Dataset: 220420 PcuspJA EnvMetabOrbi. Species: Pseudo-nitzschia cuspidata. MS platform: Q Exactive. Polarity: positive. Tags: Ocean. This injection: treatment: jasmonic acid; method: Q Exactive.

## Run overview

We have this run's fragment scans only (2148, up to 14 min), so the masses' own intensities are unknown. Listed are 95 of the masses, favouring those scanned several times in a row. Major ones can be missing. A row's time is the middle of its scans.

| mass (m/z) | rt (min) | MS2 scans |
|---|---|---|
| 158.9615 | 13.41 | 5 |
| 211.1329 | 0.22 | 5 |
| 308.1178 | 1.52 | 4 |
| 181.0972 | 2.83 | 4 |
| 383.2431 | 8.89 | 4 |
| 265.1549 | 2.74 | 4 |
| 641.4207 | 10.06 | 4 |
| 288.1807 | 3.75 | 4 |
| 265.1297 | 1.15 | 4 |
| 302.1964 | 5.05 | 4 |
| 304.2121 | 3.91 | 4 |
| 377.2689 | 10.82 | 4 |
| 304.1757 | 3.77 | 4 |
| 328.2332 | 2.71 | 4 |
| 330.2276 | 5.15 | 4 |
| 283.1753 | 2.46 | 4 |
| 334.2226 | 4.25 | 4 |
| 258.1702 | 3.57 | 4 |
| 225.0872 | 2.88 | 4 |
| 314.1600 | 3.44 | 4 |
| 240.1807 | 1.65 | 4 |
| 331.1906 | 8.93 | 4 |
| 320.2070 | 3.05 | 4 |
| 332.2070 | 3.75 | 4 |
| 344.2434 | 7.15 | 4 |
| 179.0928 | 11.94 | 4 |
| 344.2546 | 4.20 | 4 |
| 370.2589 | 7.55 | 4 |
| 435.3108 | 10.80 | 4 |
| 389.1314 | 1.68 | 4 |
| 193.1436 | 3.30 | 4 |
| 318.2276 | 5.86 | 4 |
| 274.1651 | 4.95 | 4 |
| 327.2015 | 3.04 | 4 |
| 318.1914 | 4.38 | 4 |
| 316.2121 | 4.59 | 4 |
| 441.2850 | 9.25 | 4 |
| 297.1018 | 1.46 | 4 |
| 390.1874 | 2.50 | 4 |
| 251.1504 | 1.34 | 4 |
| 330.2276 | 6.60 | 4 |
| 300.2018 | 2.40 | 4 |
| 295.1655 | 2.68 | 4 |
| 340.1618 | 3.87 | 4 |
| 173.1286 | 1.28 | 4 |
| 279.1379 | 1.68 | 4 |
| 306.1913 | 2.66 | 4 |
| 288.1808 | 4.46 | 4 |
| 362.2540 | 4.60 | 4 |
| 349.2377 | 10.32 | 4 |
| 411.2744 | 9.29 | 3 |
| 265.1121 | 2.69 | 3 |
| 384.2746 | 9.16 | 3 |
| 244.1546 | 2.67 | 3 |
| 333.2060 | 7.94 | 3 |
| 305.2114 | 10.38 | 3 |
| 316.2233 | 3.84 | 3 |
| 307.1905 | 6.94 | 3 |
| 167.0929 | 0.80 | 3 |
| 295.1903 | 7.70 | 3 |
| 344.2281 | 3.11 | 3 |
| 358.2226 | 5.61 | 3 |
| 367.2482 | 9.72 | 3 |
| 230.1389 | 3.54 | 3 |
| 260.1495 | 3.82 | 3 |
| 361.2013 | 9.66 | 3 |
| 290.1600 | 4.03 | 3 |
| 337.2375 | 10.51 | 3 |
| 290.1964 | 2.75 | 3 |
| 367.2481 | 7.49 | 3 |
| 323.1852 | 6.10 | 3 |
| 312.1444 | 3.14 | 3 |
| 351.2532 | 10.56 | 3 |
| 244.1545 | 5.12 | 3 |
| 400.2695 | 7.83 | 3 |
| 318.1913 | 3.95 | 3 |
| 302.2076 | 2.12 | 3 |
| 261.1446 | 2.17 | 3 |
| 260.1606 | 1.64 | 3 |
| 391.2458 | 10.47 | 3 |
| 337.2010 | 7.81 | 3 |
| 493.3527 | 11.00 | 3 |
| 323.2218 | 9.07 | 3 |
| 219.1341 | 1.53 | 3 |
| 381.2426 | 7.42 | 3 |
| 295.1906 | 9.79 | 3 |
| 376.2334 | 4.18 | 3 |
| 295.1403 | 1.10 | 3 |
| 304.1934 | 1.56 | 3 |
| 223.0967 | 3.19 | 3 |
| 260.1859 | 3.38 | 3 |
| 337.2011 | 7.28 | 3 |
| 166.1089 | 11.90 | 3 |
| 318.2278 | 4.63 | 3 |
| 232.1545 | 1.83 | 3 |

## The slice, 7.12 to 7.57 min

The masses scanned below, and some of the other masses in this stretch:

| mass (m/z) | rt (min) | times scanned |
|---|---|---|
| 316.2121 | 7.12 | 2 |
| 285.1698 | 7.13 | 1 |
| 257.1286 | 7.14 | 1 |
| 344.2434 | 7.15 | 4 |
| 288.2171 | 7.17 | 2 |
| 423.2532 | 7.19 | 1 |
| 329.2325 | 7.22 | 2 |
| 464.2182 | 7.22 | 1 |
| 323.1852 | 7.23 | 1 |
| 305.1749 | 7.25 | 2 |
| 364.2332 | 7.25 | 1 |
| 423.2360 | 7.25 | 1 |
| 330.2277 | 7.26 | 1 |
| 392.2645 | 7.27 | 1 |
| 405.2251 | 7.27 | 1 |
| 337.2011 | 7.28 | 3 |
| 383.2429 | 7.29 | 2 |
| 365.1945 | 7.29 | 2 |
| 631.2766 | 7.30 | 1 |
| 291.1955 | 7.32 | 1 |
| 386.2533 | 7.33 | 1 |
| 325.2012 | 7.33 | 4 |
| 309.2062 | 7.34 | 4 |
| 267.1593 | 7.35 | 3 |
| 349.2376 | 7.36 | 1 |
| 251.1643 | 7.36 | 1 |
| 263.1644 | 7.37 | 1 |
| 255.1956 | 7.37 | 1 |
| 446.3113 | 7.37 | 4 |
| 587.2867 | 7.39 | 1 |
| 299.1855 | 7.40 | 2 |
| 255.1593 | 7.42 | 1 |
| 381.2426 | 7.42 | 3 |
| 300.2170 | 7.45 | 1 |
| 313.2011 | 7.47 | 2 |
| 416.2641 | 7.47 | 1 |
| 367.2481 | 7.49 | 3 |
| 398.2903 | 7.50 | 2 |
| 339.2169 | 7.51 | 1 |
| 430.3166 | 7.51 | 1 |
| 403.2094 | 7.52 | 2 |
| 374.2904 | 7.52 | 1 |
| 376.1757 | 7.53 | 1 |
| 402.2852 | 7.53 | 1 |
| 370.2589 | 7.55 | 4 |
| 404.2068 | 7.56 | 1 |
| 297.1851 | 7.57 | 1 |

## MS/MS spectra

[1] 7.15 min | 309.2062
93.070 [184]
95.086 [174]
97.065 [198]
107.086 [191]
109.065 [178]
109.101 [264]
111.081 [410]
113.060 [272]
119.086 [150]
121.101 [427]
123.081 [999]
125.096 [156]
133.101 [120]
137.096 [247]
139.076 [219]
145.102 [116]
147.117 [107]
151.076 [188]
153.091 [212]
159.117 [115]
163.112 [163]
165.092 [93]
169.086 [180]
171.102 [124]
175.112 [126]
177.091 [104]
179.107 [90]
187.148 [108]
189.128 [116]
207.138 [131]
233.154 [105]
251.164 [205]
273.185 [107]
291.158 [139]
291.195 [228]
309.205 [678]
Composition C18H29O4+; not identified further. (p = 0.98).
Peaks:
- m/z 93.070 C7H9+
- m/z 95.086 C7H11+
- m/z 97.065 C6H9O+
- m/z 107.086 C8H11+
- m/z 109.065 C7H9O+
- m/z 109.101 C8H13+
- m/z 111.081 C7H11O+
- m/z 113.060 C6H9O2+
- m/z 119.086 C9H11+
- m/z 125.096 C8H13O+
- m/z 139.076 C8H11O2+
- m/z 145.102 C11H13+
- m/z 147.117 C11H15+
- m/z 151.076 C9H11O2+
- m/z 153.091 C9H13O2+
- m/z 159.117 C12H15+
- m/z 163.112 C11H15O+
- m/z 165.092 C10H13O2+
- m/z 169.086 C9H13O3+
- m/z 171.102 C9H15O3+
- m/z 175.112 C12H15O+
- m/z 177.091 C11H13O2+
- m/z 179.107 C11H15O2+
- m/z 187.148 C14H19+
- m/z 189.128 C13H17O+
- m/z 207.138 C13H19O2+
- m/z 233.154 C15H21O2+
- m/z 251.164 C15H23O3+
- m/z 273.185 C18H25O2+
- m/z 291.195 C18H27O3+
- m/z 309.205 C18H29O4+ (precursor)

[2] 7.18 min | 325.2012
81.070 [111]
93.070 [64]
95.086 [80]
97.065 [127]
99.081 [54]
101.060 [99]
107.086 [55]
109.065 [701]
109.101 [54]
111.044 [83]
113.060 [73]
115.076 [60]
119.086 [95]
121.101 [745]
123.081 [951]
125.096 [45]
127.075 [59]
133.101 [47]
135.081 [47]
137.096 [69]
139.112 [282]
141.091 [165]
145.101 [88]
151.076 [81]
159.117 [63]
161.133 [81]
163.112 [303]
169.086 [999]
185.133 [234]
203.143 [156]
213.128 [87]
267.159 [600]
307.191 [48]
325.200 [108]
Composition C18H29O5+; not identified further. (p = 0.99).
Peaks:
- m/z 81.070 C6H9+
- m/z 93.070 C7H9+
- m/z 95.086 C7H11+
- m/z 97.065 C6H9O+
- m/z 99.081 C6H11O+
- m/z 101.060 C5H9O2+
- m/z 107.086 C8H11+
- m/z 109.065 C7H9O+
- m/z 109.101 C8H13+
- m/z 111.044 C6H7O2+
- m/z 113.060 C6H9O2+
- m/z 115.076 C6H11O2+
- m/z 119.086 C9H11+
- m/z 125.096 C8H13O+
- m/z 127.075 C7H11O2+
- m/z 135.081 C9H11O+
- m/z 139.112 C9H15O+
- m/z 141.091 C8H13O2+
- m/z 145.101 C11H13+
- m/z 151.076 C9H11O2+
- m/z 159.117 C12H15+
- m/z 161.133 C12H17+
- m/z 163.112 C11H15O+
- m/z 169.086 C9H13O3+
- m/z 203.143 C14H19O+
- m/z 213.128 C15H17O+
- m/z 267.159 C15H23O4+
- m/z 307.191 C18H27O4+
- m/z 325.200 C18H29O5+ (precursor)

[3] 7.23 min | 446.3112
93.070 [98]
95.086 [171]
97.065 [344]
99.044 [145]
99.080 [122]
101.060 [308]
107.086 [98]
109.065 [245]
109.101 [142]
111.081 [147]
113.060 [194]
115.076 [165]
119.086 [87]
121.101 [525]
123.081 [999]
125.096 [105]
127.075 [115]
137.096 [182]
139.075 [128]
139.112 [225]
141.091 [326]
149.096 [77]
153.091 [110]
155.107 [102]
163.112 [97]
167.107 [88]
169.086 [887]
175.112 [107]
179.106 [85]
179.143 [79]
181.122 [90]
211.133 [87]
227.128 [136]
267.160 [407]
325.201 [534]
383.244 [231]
Low-mass fragments fit 169.086 C9H13O3+, 167.107 C10H15O2+, 163.112 C11H15O+, 155.107 C9H15O2+, 153.091 C9H13O2+, 149.096 C10H13O+, 141.091 C8H13O2+, 139.112 C9H15O+, 139.075 C8H11O2+, 127.075 C7H11O2+, 125.096 C8H13O+, 119.086 C9H11+, 115.076 C6H11O2+, 113.060 C6H9O2+, 111.081 C7H11O+, 109.101 C8H13+, 109.065 C7H9O+, 107.086 C8H11+, 101.060 C5H9O2+, 99.080 C6H11O+, 99.044 C5H7O2+, 97.065 C6H9O+, 95.086 C7H11+, 93.070 C7H9+. Tentative formulas, best first: C23H44NO7+, score 0.49. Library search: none.

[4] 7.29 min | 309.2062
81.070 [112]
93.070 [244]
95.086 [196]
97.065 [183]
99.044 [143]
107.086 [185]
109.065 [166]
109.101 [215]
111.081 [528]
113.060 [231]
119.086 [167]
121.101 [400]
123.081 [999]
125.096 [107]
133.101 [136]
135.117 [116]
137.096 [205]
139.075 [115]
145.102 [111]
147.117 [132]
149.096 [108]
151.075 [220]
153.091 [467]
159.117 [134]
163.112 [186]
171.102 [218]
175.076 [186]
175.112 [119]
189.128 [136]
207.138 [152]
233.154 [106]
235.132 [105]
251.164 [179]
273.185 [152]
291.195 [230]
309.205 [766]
Composition C18H29O4+; not identified further. (p = 0.98).
Peaks:
- m/z 81.070 C6H9+
- m/z 93.070 C7H9+
- m/z 95.086 C7H11+
- m/z 97.065 C6H9O+
- m/z 99.044 C5H7O2+
- m/z 107.086 C8H11+
- m/z 109.065 C7H9O+
- m/z 109.101 C8H13+
- m/z 111.081 C7H11O+
- m/z 113.060 C6H9O2+
- m/z 119.086 C9H11+
- m/z 125.096 C8H13O+
- m/z 135.117 C10H15+
- m/z 139.075 C8H11O2+
- m/z 145.102 C11H13+
- m/z 147.117 C11H15+
- m/z 149.096 C10H13O+
- m/z 151.075 C9H11O2+
- m/z 153.091 C9H13O2+
- m/z 159.117 C12H15+
- m/z 163.112 C11H15O+
- m/z 171.102 C9H15O3+
- m/z 175.112 C12H15O+
- m/z 189.128 C13H17O+
- m/z 207.138 C13H19O2+
- m/z 233.154 C15H21O2+
- m/z 235.132 C14H19O3+
- m/z 251.164 C15H23O3+
- m/z 273.185 C18H25O2+
- m/z 291.195 C18H27O3+
- m/z 309.205 C18H29O4+ (precursor)

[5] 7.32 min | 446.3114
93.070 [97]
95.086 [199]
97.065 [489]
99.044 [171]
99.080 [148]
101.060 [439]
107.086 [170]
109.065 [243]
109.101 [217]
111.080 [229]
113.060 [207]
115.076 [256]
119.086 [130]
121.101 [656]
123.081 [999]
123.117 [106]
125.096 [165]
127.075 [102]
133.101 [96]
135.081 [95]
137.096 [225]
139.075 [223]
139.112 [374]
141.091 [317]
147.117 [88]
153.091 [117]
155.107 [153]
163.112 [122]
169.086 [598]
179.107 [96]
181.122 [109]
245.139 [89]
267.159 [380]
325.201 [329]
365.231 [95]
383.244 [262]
Tentative formulas, best first: C23H44NO7+, score 0.73. Under C23H44NO7+: peaks explained: 383.244 C21H35O6+, 245.139 C12H21O5+, 181.122 C11H17O2+, 179.107 C11H15O2+, 169.086 C9H13O3+, 163.112 C11H15O+, 155.107 C9H15O2+, 153.091 C9H13O2+, 147.117 C11H15+, 141.091 C8H13O2+, 139.112 C9H15O+, 139.075 C8H11O2+, 135.081 C9H11O+, 127.075 C7H11O2+, 125.096 C8H13O+, 123.117 C9H15+, 119.086 C9H11+, 115.076 C6H11O2+, 113.060 C6H9O2+, 111.080 C7H11O+, 109.101 C8H13+, 109.065 C7H9O+, 107.086 C8H11+, 101.060 C5H9O2+, 99.080 C6H11O+, 99.044 C5H7O2+, 97.065 C6H9O+, 95.086 C7H11+, 93.070 C7H9+. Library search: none.

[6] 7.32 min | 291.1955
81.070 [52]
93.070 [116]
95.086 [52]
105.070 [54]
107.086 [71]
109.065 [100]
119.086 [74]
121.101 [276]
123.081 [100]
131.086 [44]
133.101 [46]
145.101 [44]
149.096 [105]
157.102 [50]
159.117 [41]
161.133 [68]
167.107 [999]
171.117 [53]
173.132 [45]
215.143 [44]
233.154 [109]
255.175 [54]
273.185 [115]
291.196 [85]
Composition C18H27O3+; not identified further. (p = 1.00).
Peaks:
- m/z 81.070 C6H9+
- m/z 93.070 C7H9+
- m/z 95.086 C7H11+
- m/z 105.070 C8H9+
- m/z 107.086 C8H11+
- m/z 109.065 C7H9O+
- m/z 119.086 C9H11+
- m/z 131.086 C10H11+
- m/z 145.101 C11H13+
- m/z 149.096 C10H13O+
- m/z 157.102 C12H13+
- m/z 159.117 C12H15+
- m/z 161.133 C12H17+
- m/z 167.107 C10H15O2+
- m/z 171.117 C13H15+
- m/z 173.132 C13H17+
- m/z 215.143 C15H19O+
- m/z 233.154 C15H21O2+
- m/z 255.175 C18H23O+
- m/z 273.185 C18H25O2+
- m/z 291.196 C18H27O3+ (precursor)

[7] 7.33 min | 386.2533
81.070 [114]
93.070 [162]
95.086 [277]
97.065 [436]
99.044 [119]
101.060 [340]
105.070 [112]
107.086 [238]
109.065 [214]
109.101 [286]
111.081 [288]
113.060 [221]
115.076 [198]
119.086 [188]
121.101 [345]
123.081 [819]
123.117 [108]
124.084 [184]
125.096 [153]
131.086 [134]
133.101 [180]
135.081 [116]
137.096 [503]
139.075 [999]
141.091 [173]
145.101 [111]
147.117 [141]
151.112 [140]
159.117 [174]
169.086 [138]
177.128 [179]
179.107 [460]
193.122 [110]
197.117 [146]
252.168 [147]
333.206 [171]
Ion C20H36NO6+, likely [M+NH4]+ of C20H32O6; structure open. (p = 0.93).
Peaks:
- m/z 81.070 C6H9+
- m/z 93.070 C7H9+
- m/z 95.086 C7H11+
- m/z 97.065 C6H9O+
- m/z 99.044 C5H7O2+
- m/z 101.060 C5H9O2+
- m/z 105.070 C8H9+
- m/z 107.086 C8H11+
- m/z 109.065 C7H9O+
- m/z 109.101 C8H13+
- m/z 111.081 C7H11O+
- m/z 113.060 C6H9O2+
- m/z 115.076 C6H11O2+
- m/z 119.086 C9H11+
- m/z 123.117 C9H15+
- m/z 125.096 C8H13O+
- m/z 131.086 C10H11+
- m/z 135.081 C9H11O+
- m/z 139.075 C8H11O2+
- m/z 141.091 C8H13O2+
- m/z 145.101 C11H13+
- m/z 147.117 C11H15+
- m/z 151.112 C10H15O+
- m/z 159.117 C12H15+
- m/z 169.086 C9H13O3+
- m/z 177.128 C12H17O+
- m/z 179.107 C11H15O2+
- m/z 193.122 C12H17O2+
- m/z 197.117 C11H17O3+
- m/z 333.206 C20H29O4+

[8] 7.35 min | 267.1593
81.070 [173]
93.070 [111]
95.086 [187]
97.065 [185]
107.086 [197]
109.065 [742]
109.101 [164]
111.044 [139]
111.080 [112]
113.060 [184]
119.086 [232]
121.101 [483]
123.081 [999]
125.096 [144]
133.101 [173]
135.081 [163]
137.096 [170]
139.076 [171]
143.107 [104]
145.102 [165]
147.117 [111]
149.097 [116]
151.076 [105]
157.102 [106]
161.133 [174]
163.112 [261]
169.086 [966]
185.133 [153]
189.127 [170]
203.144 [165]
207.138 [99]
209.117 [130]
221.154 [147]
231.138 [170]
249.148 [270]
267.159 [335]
Composition C15H23O4+; not identified further. (p = 1.00).
Peaks:
- m/z 81.070 C6H9+
- m/z 93.070 C7H9+
- m/z 95.086 C7H11+
- m/z 97.065 C6H9O+
- m/z 107.086 C8H11+
- m/z 109.065 C7H9O+
- m/z 109.101 C8H13+
- m/z 111.044 C6H7O2+
- m/z 111.080 C7H11O+
- m/z 113.060 C6H9O2+
- m/z 119.086 C9H11+
- m/z 125.096 C8H13O+
- m/z 135.081 C9H11O+
- m/z 139.076 C8H11O2+
- m/z 143.107 C8H15O2+
- m/z 145.102 C11H13+
- m/z 147.117 C11H15+
- m/z 149.097 C10H13O+
- m/z 151.076 C9H11O2+
- m/z 157.102 C12H13+
- m/z 161.133 C12H17+
- m/z 163.112 C11H15O+
- m/z 169.086 C9H13O3+
- m/z 185.133 C14H17+
- m/z 189.127 C13H17O+
- m/z 203.144 C14H19O+
- m/z 207.138 C13H19O2+
- m/z 209.117 C12H17O3+
- m/z 221.154 C14H21O2+
- m/z 231.138 C15H19O2+
- m/z 249.148 C15H21O3+
- m/z 267.159 C15H23O4+ (precursor)

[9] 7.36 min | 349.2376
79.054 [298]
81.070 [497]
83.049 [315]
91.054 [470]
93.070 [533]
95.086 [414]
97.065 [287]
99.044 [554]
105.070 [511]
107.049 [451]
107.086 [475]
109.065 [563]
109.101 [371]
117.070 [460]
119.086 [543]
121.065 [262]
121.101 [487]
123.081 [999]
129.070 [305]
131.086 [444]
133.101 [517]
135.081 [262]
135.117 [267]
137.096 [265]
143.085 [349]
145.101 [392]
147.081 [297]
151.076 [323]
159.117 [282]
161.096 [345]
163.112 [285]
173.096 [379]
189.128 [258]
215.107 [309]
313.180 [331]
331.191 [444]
Composition C21H33O4+; not identified further. (p = 0.99).
Peaks:
- m/z 79.054 C6H7+
- m/z 81.070 C6H9+
- m/z 83.049 C5H7O+
- m/z 91.054 C7H7+
- m/z 93.070 C7H9+
- m/z 95.086 C7H11+
- m/z 97.065 C6H9O+
- m/z 99.044 C5H7O2+
- m/z 105.070 C8H9+
- m/z 107.049 C7H7O+
- m/z 107.086 C8H11+
- m/z 109.065 C7H9O+
- m/z 109.101 C8H13+
- m/z 117.070 C9H9+
- m/z 119.086 C9H11+
- m/z 121.065 C8H9O+
- m/z 129.070 C10H9+
- m/z 131.086 C10H11+
- m/z 135.081 C9H11O+
- m/z 135.117 C10H15+
- m/z 143.085 C11H11+
- m/z 145.101 C11H13+
- m/z 147.081 C10H11O+
- m/z 151.076 C9H11O2+
- m/z 159.117 C12H15+
- m/z 161.096 C11H13O+
- m/z 163.112 C11H15O+
- m/z 173.096 C12H13O+
- m/z 189.128 C13H17O+

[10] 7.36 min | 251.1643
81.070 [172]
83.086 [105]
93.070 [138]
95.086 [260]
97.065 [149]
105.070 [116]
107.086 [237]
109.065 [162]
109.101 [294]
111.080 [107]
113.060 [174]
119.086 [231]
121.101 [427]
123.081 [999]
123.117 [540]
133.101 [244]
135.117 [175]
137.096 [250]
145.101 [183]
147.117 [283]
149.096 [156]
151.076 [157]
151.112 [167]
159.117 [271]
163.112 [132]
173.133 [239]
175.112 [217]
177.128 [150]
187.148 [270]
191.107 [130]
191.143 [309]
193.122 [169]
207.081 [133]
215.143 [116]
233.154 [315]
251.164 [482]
Composition C15H23O3+; not identified further. (p = 1.00).
Peaks:
- m/z 81.070 C6H9+
- m/z 83.086 C6H11+
- m/z 93.070 C7H9+
- m/z 95.086 C7H11+
- m/z 97.065 C6H9O+
- m/z 105.070 C8H9+
- m/z 107.086 C8H11+
- m/z 109.065 C7H9O+
- m/z 109.101 C8H13+
- m/z 111.080 C7H11O+
- m/z 113.060 C6H9O2+
- m/z 119.086 C9H11+
- m/z 123.117 C9H15+
- m/z 135.117 C10H15+
- m/z 145.101 C11H13+
- m/z 147.117 C11H15+
- m/z 149.096 C10H13O+
- m/z 151.076 C9H11O2+
- m/z 151.112 C10H15O+
- m/z 159.117 C12H15+
- m/z 163.112 C11H15O+
- m/z 173.133 C13H17+
- m/z 175.112 C12H15O+
- m/z 177.128 C12H17O+
- m/z 187.148 C14H19+
- m/z 191.107 C12H15O2+
- m/z 191.143 C13H19O+
- m/z 193.122 C12H17O2+
- m/z 215.143 C15H19O+
- m/z 233.154 C15H21O2+
- m/z 251.164 C15H23O3+ (precursor)

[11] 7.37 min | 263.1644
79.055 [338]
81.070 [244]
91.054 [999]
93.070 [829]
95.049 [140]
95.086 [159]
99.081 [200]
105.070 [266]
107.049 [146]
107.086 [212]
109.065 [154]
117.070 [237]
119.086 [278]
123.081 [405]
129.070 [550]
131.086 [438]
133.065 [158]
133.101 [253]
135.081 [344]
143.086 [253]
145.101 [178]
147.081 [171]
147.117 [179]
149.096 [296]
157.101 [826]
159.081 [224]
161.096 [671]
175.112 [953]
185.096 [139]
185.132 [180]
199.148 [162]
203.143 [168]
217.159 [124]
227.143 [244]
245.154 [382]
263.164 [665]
Composition C16H23O3+; not identified further. (p = 1.00).
Peaks:
- m/z 79.055 C6H7+
- m/z 81.070 C6H9+
- m/z 91.054 C7H7+
- m/z 93.070 C7H9+
- m/z 95.049 C6H7O+
- m/z 95.086 C7H11+
- m/z 99.081 C6H11O+
- m/z 105.070 C8H9+
- m/z 107.049 C7H7O+
- m/z 107.086 C8H11+
- m/z 109.065 C7H9O+
- m/z 117.070 C9H9+
- m/z 119.086 C9H11+
- m/z 129.070 C10H9+
- m/z 131.086 C10H11+
- m/z 133.065 C9H9O+
- m/z 135.081 C9H11O+
- m/z 143.086 C11H11+
- m/z 145.101 C11H13+
- m/z 147.081 C10H11O+
- m/z 147.117 C11H15+
- m/z 149.096 C10H13O+
- m/z 157.101 C12H13+
- m/z 159.081 C11H11O+
- m/z 161.096 C11H13O+
- m/z 175.112 C12H15O+
- m/z 185.096 C13H13O+
- m/z 185.132 C14H17+
- m/z 199.148 C15H19+
- m/z 203.143 C14H19O+
- m/z 217.159 C15H21O+
- m/z 227.143 C16H19O+
- m/z 245.154 C16H21O2+
- m/z 263.164 C16H23O3+ (precursor)

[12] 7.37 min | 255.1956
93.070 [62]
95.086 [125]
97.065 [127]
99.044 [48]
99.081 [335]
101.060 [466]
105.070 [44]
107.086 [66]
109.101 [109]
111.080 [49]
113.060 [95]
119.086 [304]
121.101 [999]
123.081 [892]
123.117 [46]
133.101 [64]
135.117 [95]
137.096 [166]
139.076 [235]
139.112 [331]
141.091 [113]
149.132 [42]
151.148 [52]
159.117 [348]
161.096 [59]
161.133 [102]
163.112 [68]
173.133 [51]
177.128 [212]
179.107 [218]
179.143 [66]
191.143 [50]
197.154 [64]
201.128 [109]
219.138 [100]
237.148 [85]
Composition C15H27O3+; not identified further. (p = 1.00).
Peaks:
- m/z 93.070 C7H9+
- m/z 95.086 C7H11+
- m/z 97.065 C6H9O+
- m/z 99.044 C5H7O2+
- m/z 99.081 C6H11O+
- m/z 101.060 C5H9O2+
- m/z 105.070 C8H9+
- m/z 107.086 C8H11+
- m/z 109.101 C8H13+
- m/z 111.080 C7H11O+
- m/z 113.060 C6H9O2+
- m/z 119.086 C9H11+
- m/z 123.117 C9H15+
- m/z 135.117 C10H15+
- m/z 139.076 C8H11O2+
- m/z 139.112 C9H15O+
- m/z 141.091 C8H13O2+
- m/z 149.132 C11H17+
- m/z 151.148 C11H19+
- m/z 159.117 C12H15+
- m/z 161.133 C12H17+
- m/z 173.133 C13H17+
- m/z 177.128 C12H17O+
- m/z 179.143 C12H19O+
- m/z 191.143 C13H19O+
- m/z 197.154 C12H21O2+

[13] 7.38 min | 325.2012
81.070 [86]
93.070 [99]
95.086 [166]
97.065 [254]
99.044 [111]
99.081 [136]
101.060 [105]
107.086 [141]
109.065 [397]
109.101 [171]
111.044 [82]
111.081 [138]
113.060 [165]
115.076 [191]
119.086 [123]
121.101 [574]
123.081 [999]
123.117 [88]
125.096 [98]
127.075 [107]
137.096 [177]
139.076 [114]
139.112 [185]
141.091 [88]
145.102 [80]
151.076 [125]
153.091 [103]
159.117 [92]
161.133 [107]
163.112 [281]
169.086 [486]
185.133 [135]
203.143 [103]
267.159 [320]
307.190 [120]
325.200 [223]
Composition C18H29O5+; not identified further. (p = 0.99).
Peaks:
- m/z 81.070 C6H9+
- m/z 93.070 C7H9+
- m/z 95.086 C7H11+
- m/z 97.065 C6H9O+
- m/z 99.044 C5H7O2+
- m/z 99.081 C6H11O+
- m/z 101.060 C5H9O2+
- m/z 107.086 C8H11+
- m/z 109.065 C7H9O+
- m/z 109.101 C8H13+
- m/z 111.044 C6H7O2+
- m/z 111.081 C7H11O+
- m/z 113.060 C6H9O2+
- m/z 115.076 C6H11O2+
- m/z 119.086 C9H11+
- m/z 123.117 C9H15+
- m/z 125.096 C8H13O+
- m/z 127.075 C7H11O2+
- m/z 139.076 C8H11O2+
- m/z 139.112 C9H15O+
- m/z 141.091 C8H13O2+
- m/z 145.102 C11H13+
- m/z 151.076 C9H11O2+
- m/z 153.091 C9H13O2+
- m/z 159.117 C12H15+
- m/z 161.133 C12H17+
- m/z 163.112 C11H15O+
- m/z 169.086 C9H13O3+
- m/z 203.143 C14H19O+
- m/z 267.159 C15H23O4+
- m/z 307.190 C18H27O4+
- m/z 325.200 C18H29O5+ (precursor)

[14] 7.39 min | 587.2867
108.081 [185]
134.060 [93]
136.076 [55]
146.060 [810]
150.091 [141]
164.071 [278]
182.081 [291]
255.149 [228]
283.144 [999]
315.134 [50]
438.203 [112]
Ion C33H39N4O6+, likely [M+H]+ of C33H38N4O6; structure open. (p = 0.87). Class: Tetrapyrroles and derivatives.
Structure candidates for C33H38N4O6 [M+H]+, most likely first:
- 12% C=CC1=C(C)C(Cc2[nH]c(C3CC(=O)c4c3[nH]c(Cc3[nH]c(C=O)c(C)c3CCO)c4C)c(CCC(=O)O)c2C)NC1=O
- 88% not listed
Peaks:
- m/z 108.081 C7H10N+
- m/z 134.060 C8H8NO+
- m/z 136.076 C8H10NO+
- m/z 146.060 C9H8NO+
- m/z 150.091 C9H12NO+
- m/z 164.071 C9H10NO2+
- m/z 182.081 C9H12NO3+
- m/z 255.149 C16H19N2O+
- m/z 283.144 C17H19N2O2+
- m/z 315.134 C17H19N2O4+
- m/z 438.203 C24H28N3O5+

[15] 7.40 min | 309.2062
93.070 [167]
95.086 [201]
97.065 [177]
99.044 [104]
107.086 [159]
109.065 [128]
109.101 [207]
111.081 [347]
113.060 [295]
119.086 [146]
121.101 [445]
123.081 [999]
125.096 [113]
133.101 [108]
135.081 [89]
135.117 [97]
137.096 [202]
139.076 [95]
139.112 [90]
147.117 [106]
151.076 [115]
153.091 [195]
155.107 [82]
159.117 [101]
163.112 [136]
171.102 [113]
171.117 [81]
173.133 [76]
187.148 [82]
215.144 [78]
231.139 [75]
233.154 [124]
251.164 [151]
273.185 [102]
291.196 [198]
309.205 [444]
Composition C18H29O4+; not identified further. (p = 0.98).
Peaks:
- m/z 93.070 C7H9+
- m/z 95.086 C7H11+
- m/z 97.065 C6H9O+
- m/z 99.044 C5H7O2+
- m/z 107.086 C8H11+
- m/z 109.065 C7H9O+
- m/z 109.101 C8H13+
- m/z 111.081 C7H11O+
- m/z 113.060 C6H9O2+
- m/z 119.086 C9H11+
- m/z 125.096 C8H13O+
- m/z 135.081 C9H11O+
- m/z 135.117 C10H15+
- m/z 139.076 C8H11O2+
- m/z 139.112 C9H15O+
- m/z 147.117 C11H15+
- m/z 151.076 C9H11O2+
- m/z 153.091 C9H13O2+
- m/z 155.107 C9H15O2+
- m/z 159.117 C12H15+
- m/z 163.112 C11H15O+
- m/z 171.102 C9H15O3+
- m/z 173.133 C13H17+
- m/z 187.148 C14H19+
- m/z 215.144 C15H19O+
- m/z 231.139 C15H19O2+
- m/z 233.154 C15H21O2+
- m/z 251.164 C15H23O3+
- m/z 273.185 C18H25O2+
- m/z 291.196 C18H27O3+
- m/z 309.205 C18H29O4+ (precursor)

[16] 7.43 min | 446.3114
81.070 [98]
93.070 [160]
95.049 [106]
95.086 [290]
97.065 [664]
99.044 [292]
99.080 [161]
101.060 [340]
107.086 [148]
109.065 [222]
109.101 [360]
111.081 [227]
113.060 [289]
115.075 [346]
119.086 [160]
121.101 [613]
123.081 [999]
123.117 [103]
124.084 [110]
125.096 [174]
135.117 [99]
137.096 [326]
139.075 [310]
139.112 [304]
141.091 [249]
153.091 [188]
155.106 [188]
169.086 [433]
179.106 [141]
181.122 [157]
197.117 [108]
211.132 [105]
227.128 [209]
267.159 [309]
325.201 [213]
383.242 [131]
Tentative formulas, best first: C23H44NO7+, score 0.79. Under C23H44NO7+: assigned ions: 227.128 C12H19O4+, 211.132 C12H19O3+, 197.117 C11H17O3+, 181.122 C11H17O2+, 179.106 C11H15O2+, 169.086 C9H13O3+, 155.106 C9H15O2+, 153.091 C9H13O2+, 141.091 C8H13O2+, 139.112 C9H15O+, 139.075 C8H11O2+, 135.117 C10H15+, 125.096 C8H13O+, 123.117 C9H15+, 119.086 C9H11+, 115.075 C6H11O2+, 113.060 C6H9O2+, 111.081 C7H11O+, 109.101 C8H13+, 109.065 C7H9O+, 107.086 C8H11+, 101.060 C5H9O2+, 99.080 C6H11O+, 99.044 C5H7O2+, 97.065 C6H9O+, 95.086 C7H11+, 95.049 C6H7O+, 93.070 C7H9+, 81.070 C6H9+. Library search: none.

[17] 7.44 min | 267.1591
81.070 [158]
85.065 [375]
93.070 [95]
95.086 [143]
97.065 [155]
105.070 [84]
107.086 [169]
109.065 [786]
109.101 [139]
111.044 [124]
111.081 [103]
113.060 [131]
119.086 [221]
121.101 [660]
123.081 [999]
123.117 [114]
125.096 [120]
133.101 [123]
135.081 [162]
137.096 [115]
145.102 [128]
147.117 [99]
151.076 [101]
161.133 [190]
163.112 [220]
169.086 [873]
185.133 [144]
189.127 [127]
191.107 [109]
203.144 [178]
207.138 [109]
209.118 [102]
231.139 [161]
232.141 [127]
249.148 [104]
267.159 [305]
Composition C15H23O4+; not identified further. (p = 1.00).
Peaks:
- m/z 81.070 C6H9+
- m/z 85.065 C5H9O+
- m/z 93.070 C7H9+
- m/z 95.086 C7H11+
- m/z 97.065 C6H9O+
- m/z 105.070 C8H9+
- m/z 107.086 C8H11+
- m/z 109.065 C7H9O+
- m/z 109.101 C8H13+
- m/z 111.044 C6H7O2+
- m/z 111.081 C7H11O+
- m/z 113.060 C6H9O2+
- m/z 119.086 C9H11+
- m/z 123.117 C9H15+
- m/z 125.096 C8H13O+
- m/z 135.081 C9H11O+
- m/z 145.102 C11H13+
- m/z 147.117 C11H15+
- m/z 151.076 C9H11O2+
- m/z 161.133 C12H17+
- m/z 163.112 C11H15O+
- m/z 169.086 C9H13O3+
- m/z 185.133 C14H17+
- m/z 189.127 C13H17O+
- m/z 191.107 C12H15O2+
- m/z 203.144 C14H19O+
- m/z 207.138 C13H19O2+
- m/z 209.118 C12H17O3+
- m/z 231.139 C15H19O2+
- m/z 249.148 C15H21O3+
- m/z 267.159 C15H23O4+ (precursor)

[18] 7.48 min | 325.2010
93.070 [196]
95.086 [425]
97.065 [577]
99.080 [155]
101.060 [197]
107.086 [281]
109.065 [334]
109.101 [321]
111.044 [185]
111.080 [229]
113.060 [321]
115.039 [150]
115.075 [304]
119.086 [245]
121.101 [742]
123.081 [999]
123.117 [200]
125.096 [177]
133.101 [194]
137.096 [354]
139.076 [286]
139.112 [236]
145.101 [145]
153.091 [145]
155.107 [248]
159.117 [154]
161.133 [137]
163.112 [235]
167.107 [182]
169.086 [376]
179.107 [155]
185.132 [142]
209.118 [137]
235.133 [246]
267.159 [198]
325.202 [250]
Composition C18H29O5+; not identified further. (p = 0.99).
Peaks:
- m/z 93.070 C7H9+
- m/z 95.086 C7H11+
- m/z 97.065 C6H9O+
- m/z 99.080 C6H11O+
- m/z 101.060 C5H9O2+
- m/z 107.086 C8H11+
- m/z 109.065 C7H9O+
- m/z 109.101 C8H13+
- m/z 111.044 C6H7O2+
- m/z 111.080 C7H11O+
- m/z 113.060 C6H9O2+
- m/z 115.039 C5H7O3+
- m/z 115.075 C6H11O2+
- m/z 119.086 C9H11+
- m/z 123.117 C9H15+
- m/z 125.096 C8H13O+
- m/z 139.076 C8H11O2+
- m/z 139.112 C9H15O+
- m/z 145.101 C11H13+
- m/z 153.091 C9H13O2+
- m/z 155.107 C9H15O2+
- m/z 159.117 C12H15+
- m/z 161.133 C12H17+
- m/z 163.112 C11H15O+
- m/z 167.107 C10H15O2+
- m/z 169.086 C9H13O3+
- m/z 179.107 C11H15O2+
- m/z 209.118 C12H17O3+
- m/z 235.133 C14H19O3+
- m/z 267.159 C15H23O4+
- m/z 325.202 C18H29O5+ (precursor)

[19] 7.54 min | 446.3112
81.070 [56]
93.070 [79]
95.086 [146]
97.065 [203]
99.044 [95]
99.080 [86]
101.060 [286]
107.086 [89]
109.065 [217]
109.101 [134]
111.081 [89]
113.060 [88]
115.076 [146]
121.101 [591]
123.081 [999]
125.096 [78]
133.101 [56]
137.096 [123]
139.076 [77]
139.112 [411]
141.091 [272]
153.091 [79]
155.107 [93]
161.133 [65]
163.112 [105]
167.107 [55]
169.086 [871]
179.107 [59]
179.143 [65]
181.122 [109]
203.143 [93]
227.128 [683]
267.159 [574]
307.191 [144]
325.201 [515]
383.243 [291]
Low-mass fragments fit 169.086 C9H13O3+, 167.107 C10H15O2+, 163.112 C11H15O+, 161.133 C12H17+, 155.107 C9H15O2+, 153.091 C9H13O2+, 141.091 C8H13O2+, 139.112 C9H15O+, 139.076 C8H11O2+, 125.096 C8H13O+, 115.076 C6H11O2+, 113.060 C6H9O2+, 111.081 C7H11O+, 109.101 C8H13+, 109.065 C7H9O+, 107.086 C8H11+, 101.060 C5H9O2+, 99.080 C6H11O+, 99.044 C5H7O2+, 97.065 C6H9O+, 95.086 C7H11+, 93.070 C7H9+, 81.070 C6H9+. Tentative formulas, best first: C23H44NO7+, score 0.42. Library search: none.

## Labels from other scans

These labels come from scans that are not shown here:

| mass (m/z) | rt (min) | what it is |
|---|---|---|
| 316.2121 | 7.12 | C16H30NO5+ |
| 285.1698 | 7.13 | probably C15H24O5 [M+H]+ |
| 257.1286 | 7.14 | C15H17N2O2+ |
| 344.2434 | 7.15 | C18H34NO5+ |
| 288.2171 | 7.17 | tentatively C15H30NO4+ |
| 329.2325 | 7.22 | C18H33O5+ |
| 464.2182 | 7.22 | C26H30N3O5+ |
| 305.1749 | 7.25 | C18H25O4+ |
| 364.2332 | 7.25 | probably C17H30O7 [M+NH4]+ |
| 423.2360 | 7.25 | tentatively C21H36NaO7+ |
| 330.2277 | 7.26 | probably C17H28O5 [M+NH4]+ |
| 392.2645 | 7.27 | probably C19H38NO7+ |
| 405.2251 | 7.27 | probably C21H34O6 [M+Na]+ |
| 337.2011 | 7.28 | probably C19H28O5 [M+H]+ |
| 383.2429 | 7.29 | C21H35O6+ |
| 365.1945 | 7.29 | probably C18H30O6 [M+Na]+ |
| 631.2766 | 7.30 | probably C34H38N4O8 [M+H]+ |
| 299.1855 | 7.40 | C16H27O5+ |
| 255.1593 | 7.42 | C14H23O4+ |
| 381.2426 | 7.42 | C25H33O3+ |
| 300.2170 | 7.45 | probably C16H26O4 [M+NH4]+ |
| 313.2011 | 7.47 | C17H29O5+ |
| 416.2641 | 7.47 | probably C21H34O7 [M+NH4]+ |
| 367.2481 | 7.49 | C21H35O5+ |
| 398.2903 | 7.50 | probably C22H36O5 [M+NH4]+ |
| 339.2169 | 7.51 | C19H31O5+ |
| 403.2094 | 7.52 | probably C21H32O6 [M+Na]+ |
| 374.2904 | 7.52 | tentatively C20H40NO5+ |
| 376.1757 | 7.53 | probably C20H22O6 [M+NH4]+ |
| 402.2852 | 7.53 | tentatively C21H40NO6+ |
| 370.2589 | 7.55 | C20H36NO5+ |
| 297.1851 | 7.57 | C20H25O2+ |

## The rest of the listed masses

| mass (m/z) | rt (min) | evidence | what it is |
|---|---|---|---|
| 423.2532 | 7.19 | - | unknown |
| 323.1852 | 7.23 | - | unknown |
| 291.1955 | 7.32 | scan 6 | C18H27O3+ |
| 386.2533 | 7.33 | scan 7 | probably C20H32O6 [M+NH4]+ |
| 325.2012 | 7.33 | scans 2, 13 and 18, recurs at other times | C18H29O5+ (perhaps background, or a peak's tail) |
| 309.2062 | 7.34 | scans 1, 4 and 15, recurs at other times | C18H29O4+ (perhaps background, or a peak's tail) |
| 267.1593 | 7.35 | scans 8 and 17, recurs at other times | C15H23O4+ (perhaps background, or a peak's tail) |
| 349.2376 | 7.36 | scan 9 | C21H33O4+ |
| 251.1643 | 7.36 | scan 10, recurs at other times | C15H23O3+ (perhaps background, or a peak's tail) |
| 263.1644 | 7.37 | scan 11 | C16H23O3+ |
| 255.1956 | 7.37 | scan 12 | C15H27O3+ |
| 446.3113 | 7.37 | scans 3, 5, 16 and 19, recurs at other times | unknown (perhaps background, or a peak's tail) |
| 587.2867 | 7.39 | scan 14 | probably C33H38N4O6 [M+H]+ |
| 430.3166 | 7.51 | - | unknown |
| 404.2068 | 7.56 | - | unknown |